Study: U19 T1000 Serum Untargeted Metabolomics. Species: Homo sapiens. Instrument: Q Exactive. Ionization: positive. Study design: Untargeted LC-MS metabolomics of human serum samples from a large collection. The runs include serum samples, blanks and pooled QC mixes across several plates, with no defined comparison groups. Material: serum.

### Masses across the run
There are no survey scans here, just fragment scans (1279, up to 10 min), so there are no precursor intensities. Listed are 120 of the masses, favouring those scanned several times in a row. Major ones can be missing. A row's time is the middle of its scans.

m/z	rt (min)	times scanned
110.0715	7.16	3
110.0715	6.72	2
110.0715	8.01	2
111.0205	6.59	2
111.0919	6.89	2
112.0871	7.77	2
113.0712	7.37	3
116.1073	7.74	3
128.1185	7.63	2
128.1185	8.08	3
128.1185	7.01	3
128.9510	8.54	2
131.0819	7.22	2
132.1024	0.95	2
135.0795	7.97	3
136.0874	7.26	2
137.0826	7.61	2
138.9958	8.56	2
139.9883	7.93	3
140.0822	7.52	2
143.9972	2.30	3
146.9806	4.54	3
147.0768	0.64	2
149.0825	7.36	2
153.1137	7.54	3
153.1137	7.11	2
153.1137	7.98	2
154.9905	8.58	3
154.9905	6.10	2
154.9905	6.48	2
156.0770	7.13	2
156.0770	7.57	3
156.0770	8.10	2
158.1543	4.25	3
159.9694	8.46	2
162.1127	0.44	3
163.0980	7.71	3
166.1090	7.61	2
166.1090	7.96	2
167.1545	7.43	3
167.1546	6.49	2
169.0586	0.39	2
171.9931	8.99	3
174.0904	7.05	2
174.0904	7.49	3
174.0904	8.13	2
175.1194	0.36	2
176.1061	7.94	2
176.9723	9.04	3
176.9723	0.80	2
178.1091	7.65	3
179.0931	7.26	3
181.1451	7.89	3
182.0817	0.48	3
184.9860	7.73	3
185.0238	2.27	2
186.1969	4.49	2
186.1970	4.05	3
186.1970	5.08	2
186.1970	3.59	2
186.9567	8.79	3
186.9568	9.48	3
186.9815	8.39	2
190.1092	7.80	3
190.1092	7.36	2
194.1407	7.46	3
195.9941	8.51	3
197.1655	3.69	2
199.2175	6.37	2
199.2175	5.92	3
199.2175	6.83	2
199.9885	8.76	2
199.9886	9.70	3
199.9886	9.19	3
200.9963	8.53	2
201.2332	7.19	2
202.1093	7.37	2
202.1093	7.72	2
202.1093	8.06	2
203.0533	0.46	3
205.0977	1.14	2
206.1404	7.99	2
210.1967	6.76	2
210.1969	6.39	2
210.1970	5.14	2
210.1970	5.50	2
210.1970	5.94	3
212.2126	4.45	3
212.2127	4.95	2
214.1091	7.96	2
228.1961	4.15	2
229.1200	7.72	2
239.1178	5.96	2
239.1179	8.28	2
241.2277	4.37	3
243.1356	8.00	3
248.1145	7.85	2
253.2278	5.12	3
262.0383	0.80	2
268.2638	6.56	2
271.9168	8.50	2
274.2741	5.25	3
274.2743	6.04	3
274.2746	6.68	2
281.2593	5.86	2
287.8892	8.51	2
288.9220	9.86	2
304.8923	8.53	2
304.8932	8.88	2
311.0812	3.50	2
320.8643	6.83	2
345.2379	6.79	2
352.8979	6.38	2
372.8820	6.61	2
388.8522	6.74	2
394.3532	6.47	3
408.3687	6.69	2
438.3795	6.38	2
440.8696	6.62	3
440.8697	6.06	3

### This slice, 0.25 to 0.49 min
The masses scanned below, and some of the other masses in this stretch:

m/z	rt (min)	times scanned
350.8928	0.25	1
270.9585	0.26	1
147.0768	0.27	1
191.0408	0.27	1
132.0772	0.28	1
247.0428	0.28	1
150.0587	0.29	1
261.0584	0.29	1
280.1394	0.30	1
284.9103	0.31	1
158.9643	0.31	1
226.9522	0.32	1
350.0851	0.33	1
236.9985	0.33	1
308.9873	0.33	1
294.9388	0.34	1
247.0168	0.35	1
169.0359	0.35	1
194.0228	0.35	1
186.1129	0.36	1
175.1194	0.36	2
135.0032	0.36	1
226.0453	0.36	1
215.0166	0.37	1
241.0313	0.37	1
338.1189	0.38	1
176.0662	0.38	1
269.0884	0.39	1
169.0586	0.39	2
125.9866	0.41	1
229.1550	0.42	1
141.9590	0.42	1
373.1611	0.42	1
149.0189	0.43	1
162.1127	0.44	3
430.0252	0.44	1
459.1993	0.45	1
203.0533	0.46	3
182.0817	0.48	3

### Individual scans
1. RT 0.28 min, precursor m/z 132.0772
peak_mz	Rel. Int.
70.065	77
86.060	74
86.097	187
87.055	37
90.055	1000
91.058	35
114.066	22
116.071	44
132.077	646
[M+H]+ of C4H9N3O2, probably Creatine, CN(CC(=O)O)C(=N)N.
Structure candidates for C4H9N3O2 [M+H]+, most likely first:
  Creatine, CN(CC(=O)O)C(=N)N, p=0.89
  none of these, p=0.11
Peak assignments:
  90.055: C3H8NO2+ loss of CH2N2
  132.077: precursor

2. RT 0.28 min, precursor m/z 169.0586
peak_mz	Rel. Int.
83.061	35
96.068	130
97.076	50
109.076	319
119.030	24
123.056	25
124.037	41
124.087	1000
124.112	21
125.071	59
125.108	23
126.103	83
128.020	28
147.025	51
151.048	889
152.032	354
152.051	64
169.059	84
Composition C5H10N2NaO3+; not identified further.
Peak assignments:
  124.037: C4H7NNaO2+ loss of CH3NO
  151.048: C5H8N2NaO2+ loss of H2O
  152.032: C5H7NNaO3+ loss of NH3
  169.059: precursor

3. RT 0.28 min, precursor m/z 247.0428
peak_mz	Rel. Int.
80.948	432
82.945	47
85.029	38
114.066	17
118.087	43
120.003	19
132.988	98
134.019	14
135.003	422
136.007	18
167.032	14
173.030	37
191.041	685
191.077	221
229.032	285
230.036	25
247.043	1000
Tentative composition C7H12NaO8+. This spectrum alone may not be enough to confirm it. Much of the strong signal is not assigned to this ion.

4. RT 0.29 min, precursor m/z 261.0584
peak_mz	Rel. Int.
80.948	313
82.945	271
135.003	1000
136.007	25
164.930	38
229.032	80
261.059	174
Tentative composition C8H14NaO8+. Much of the strong signal is not assigned to this ion.

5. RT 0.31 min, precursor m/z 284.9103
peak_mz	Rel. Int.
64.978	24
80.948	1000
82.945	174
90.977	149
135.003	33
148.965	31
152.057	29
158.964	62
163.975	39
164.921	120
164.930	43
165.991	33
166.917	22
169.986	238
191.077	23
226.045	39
Reads as inorganic or metal-containing ion.

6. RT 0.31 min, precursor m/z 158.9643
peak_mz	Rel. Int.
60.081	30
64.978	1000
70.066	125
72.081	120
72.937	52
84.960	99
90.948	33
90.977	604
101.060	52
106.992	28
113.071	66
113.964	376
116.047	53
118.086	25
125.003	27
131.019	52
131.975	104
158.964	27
Reads as salt cluster ion. A better scan would help confirm this.

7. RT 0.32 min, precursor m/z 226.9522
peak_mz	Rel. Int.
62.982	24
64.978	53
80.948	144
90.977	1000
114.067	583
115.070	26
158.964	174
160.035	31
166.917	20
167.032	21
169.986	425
Reads as salt cluster ion.

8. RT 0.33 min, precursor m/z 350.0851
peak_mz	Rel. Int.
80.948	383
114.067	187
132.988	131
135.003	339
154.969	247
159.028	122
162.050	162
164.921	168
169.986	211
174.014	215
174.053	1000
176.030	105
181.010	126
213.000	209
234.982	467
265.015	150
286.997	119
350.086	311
Composition C14H17NNaO8+; not identified further. A better scan would help confirm this.

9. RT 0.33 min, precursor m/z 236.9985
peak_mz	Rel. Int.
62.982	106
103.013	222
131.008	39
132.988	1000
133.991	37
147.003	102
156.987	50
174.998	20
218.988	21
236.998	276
Formula candidates: C7H10O5PS+, score 0.13. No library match.

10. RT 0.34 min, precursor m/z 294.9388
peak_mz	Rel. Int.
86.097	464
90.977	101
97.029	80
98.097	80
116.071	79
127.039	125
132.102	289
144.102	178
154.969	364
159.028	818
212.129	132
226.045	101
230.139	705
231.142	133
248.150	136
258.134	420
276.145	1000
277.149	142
Reads as salt cluster ion. A better scan would help confirm this.

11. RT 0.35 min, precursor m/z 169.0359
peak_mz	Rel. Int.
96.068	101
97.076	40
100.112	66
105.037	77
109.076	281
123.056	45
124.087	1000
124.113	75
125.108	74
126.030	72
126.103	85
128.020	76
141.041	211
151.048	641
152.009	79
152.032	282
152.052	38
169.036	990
Composition C5H5N4O3+; not identified further. Much of the strong signal is not assigned to this ion.

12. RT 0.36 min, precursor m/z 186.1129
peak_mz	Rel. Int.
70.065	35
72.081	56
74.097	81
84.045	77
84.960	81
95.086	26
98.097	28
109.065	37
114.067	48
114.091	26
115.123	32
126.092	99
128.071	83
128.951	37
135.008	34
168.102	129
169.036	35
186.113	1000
Likely formula C9H15NO3 ([M+H]+, ion C9H16NO3+).
Structure candidates for C9H15NO3 [M+H]+, most likely first:
  Ecgonine, CN1C2CCC1C(C(=O)O)C(O)C2, p=0.10
  Otonecine, CN1CC=C(CO)C(=O)C(O)CC1, p=0.03
  none of these, p=0.87
Peak assignments:
  70.065: C4H8N+ loss of C5H8O3
  72.081: C4H10N+ loss of C5H6O3
  74.097: C4H12N+ loss of C5H4O3
  84.045: C4H6NO+ loss of C5H10O2
  95.086: C7H11+ loss of C2H5NO3
  98.097: C6H12N+ loss of C3H4O3
  109.065: C7H9O+ loss of C2H7NO2
  114.091: C6H12NO+ loss of C3H4O2
  126.092: C7H12NO+ loss of C2H4O2
  128.071: C6H10NO2+ loss of C3H6O
  168.102: C9H14NO2+ loss of H2O
  186.113: precursor

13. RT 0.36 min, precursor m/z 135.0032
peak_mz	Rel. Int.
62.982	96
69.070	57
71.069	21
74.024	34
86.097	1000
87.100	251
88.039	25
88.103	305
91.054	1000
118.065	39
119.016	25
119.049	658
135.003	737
No formula scored well. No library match.

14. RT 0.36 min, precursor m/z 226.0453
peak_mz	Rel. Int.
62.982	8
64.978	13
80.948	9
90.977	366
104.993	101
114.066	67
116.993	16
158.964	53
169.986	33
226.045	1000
Reads as inorganic or metal-containing ion.

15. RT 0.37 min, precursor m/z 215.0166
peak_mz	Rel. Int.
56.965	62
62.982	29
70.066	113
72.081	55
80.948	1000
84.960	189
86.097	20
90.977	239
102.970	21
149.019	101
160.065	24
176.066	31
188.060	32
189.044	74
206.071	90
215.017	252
Reads as inorganic or metal-containing ion.

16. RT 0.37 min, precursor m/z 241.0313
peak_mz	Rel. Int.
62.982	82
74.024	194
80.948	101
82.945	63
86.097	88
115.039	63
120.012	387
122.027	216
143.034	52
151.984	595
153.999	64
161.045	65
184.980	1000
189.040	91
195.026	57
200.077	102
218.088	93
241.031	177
Best structure, with high confidence: Cystine, NC(CSSCC(N)C(=O)O)C(=O)O (C6H12N2O4S2, [M+H]+). Likely class: Carboxylic acids and derivatives.
Structure candidates for C6H12N2O4S2 [M+H]+, most likely first:
  Cystine, NC(CSSCC(N)C(=O)O)C(=O)O, p=0.92
  none of these, p=0.08
Peak assignments:
  74.024: C2H4NO2+ loss of C4H9NO2S2
  86.097: C5H12N+ loss of CHNO4S2
  115.039: C5H7O3+ loss of CH6N2OS2
  120.012: C3H6NO2S+ loss of C3H7NO2S
  122.027: C3H8NO2S+ loss of C3H5NO2S
  143.034: C6H7O4+
  151.984: C3H6NO2S2+ loss of C3H7NO2
  153.999: C3H8NO2S2+ loss of C3H5NO2
  195.026: C5H11N2O2S2+ loss of CH2O2
  241.031: precursor

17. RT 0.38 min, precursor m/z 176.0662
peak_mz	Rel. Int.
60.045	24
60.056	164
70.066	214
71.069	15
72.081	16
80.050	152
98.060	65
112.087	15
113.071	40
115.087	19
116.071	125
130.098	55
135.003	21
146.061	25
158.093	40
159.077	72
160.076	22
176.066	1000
Tentative composition C5H10N3O4+. May be an in-source fragment.

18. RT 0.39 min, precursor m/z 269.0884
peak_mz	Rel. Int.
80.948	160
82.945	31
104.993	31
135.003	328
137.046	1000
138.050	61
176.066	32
[M+H]+ of C10H12N4O5; best candidate, uncertain: Inosine, O=c1nc[nH]c2c1ncn2C1OC(CO)C(O)C1O.
Structure candidates for C10H12N4O5 [M+H]+, most likely first:
  Inosine, O=c1nc[nH]c2c1ncn2C1OC(CO)C(O)C1O, p=0.65
  Allopurinol riboside, OCC1OC(n2ncc3c(O)ncnc32)C(O)C1O, p=0.09
  none of these, p=0.26
Peak assignments:
  135.003: C2H3N2O5+ loss of C8H10N2
  137.046: C5H5N4O+ loss of C5H8O4

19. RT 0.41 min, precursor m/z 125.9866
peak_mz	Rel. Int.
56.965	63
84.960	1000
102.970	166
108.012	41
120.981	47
Probably not a sample metabolite as such: calcium adduct ion, CaC3H4NO2+.

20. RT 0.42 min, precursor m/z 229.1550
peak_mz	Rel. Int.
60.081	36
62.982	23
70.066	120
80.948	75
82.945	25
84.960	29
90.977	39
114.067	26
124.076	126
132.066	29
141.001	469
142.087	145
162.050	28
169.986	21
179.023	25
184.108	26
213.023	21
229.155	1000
Composition C11H21N2O3+; not identified further. A better scan would help confirm this.

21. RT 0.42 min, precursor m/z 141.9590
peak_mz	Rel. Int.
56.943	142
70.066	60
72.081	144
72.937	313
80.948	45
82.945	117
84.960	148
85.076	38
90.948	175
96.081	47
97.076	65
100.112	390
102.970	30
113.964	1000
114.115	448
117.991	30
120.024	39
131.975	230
Reads as inorganic or metal-containing ion.

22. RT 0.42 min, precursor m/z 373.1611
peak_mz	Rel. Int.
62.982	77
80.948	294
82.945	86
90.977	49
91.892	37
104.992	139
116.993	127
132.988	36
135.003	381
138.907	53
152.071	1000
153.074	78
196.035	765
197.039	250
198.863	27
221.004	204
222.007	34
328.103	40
Likely formula C16H21NO8 ([M+NH4]+, ion C16H25N2O8+).
Structure candidates for C16H21NO8 [M+NH4]+, most likely first:
  CCOC(=O)C1OC(Oc2ccc(NC(C)=O)cc2)C(O)C(O)C1O (in silico), p=0.15
  CC(=O)Nc1ccc(OC2OC(COC(C)=O)C(O)C(O)C2O)cc1, p=0.07
  none of these, p=0.78
Peak assignments:
  116.993: C2HN2O4+
  135.003: C2H3N2O5+
  152.071: C8H10NO2+
  221.004: C5H5N2O8+ loss of C11H20

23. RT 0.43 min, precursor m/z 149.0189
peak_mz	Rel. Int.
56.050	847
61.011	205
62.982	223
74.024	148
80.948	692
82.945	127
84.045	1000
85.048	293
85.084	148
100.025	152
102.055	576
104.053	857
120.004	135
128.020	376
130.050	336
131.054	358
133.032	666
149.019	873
Fragments with one fitting formula: 74.024 C2H4NO2+. No formula scored well. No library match.

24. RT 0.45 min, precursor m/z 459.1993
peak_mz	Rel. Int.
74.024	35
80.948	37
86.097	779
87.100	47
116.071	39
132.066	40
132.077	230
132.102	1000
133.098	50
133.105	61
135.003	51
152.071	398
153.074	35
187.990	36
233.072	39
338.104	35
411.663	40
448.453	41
Formula candidates: C21H27N6O6+, score 0.59. Top candidate: [M+H]+ of C21H26N6O6. Assuming C21H27N6O6+: peaks explained: 152.071 C8H10NO2+, 135.003 C2H3N2O5+, 133.098 C5H13N2O2+, 132.102 C6H14NO2+, 132.077 C4H10N3O2+, 132.066 C5H10NO3+, 86.097 C5H12N+. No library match.

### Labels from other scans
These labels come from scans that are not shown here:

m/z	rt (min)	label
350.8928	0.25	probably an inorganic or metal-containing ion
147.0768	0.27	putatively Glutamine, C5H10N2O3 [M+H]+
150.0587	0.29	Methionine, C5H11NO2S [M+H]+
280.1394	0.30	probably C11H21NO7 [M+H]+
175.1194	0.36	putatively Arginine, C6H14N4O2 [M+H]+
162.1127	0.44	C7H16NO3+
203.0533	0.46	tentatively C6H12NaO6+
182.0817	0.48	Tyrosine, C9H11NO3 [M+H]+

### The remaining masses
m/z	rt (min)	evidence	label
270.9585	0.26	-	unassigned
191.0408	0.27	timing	probably [M+2Na-H]+ of the molecule that gives 147.0768 (putatively Glutamine)
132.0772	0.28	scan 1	likely Creatine, C4H9N3O2 [M+H]+
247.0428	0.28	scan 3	tentatively C7H12NaO8+ (the spectrum may be mixed)
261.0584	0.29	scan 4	tentatively C8H14NaO8+ (the spectrum may be mixed)
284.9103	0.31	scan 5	probably an inorganic or metal-containing ion
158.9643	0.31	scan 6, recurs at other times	probably a salt cluster ion (perhaps background, or a peak's tail)
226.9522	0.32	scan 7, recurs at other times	probably a salt cluster ion (perhaps background, or a peak's tail)
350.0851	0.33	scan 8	probably C14H17NNaO8+
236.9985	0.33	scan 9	unassigned
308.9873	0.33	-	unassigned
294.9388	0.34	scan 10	probably a salt cluster ion
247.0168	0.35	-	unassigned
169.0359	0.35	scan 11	probably C5H5N4O3+ (the spectrum may be mixed)
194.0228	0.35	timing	probably [M+2Na-H]+ of the molecule that gives 150.0587 (Methionine)
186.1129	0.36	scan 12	probably C9H15NO3 [M+H]+
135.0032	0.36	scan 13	unassigned
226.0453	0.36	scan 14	probably an inorganic or metal-containing ion
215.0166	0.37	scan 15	probably an inorganic or metal-containing ion
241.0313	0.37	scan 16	Cystine, C6H12N2O4S2 [M+H]+
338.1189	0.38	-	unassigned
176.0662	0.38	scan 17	tentatively C5H10N3O4+
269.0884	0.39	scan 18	tentatively Inosine, C10H12N4O5 [M+H]+
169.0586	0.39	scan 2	C5H10N2NaO3+
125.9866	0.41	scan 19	probably a calcium adduct ion
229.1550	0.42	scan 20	probably C11H21N2O3+
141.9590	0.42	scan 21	probably an inorganic or metal-containing ion
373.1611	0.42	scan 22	probably C16H21NO8 [M+NH4]+
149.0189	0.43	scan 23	unassigned
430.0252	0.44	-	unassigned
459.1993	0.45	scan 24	unassigned

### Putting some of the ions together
- At 0.27 min, 2 masses probably come from one molecule, putatively Glutamine (C5H10N2O3): 147.0768 [M+H]+ and 191.0408 [M+2Na-H]+.
- At 0.29 min, 2 masses probably come from one molecule, Methionine (C5H11NO2S): 150.0587 [M+H]+ and 194.0228 [M+2Na-H]+.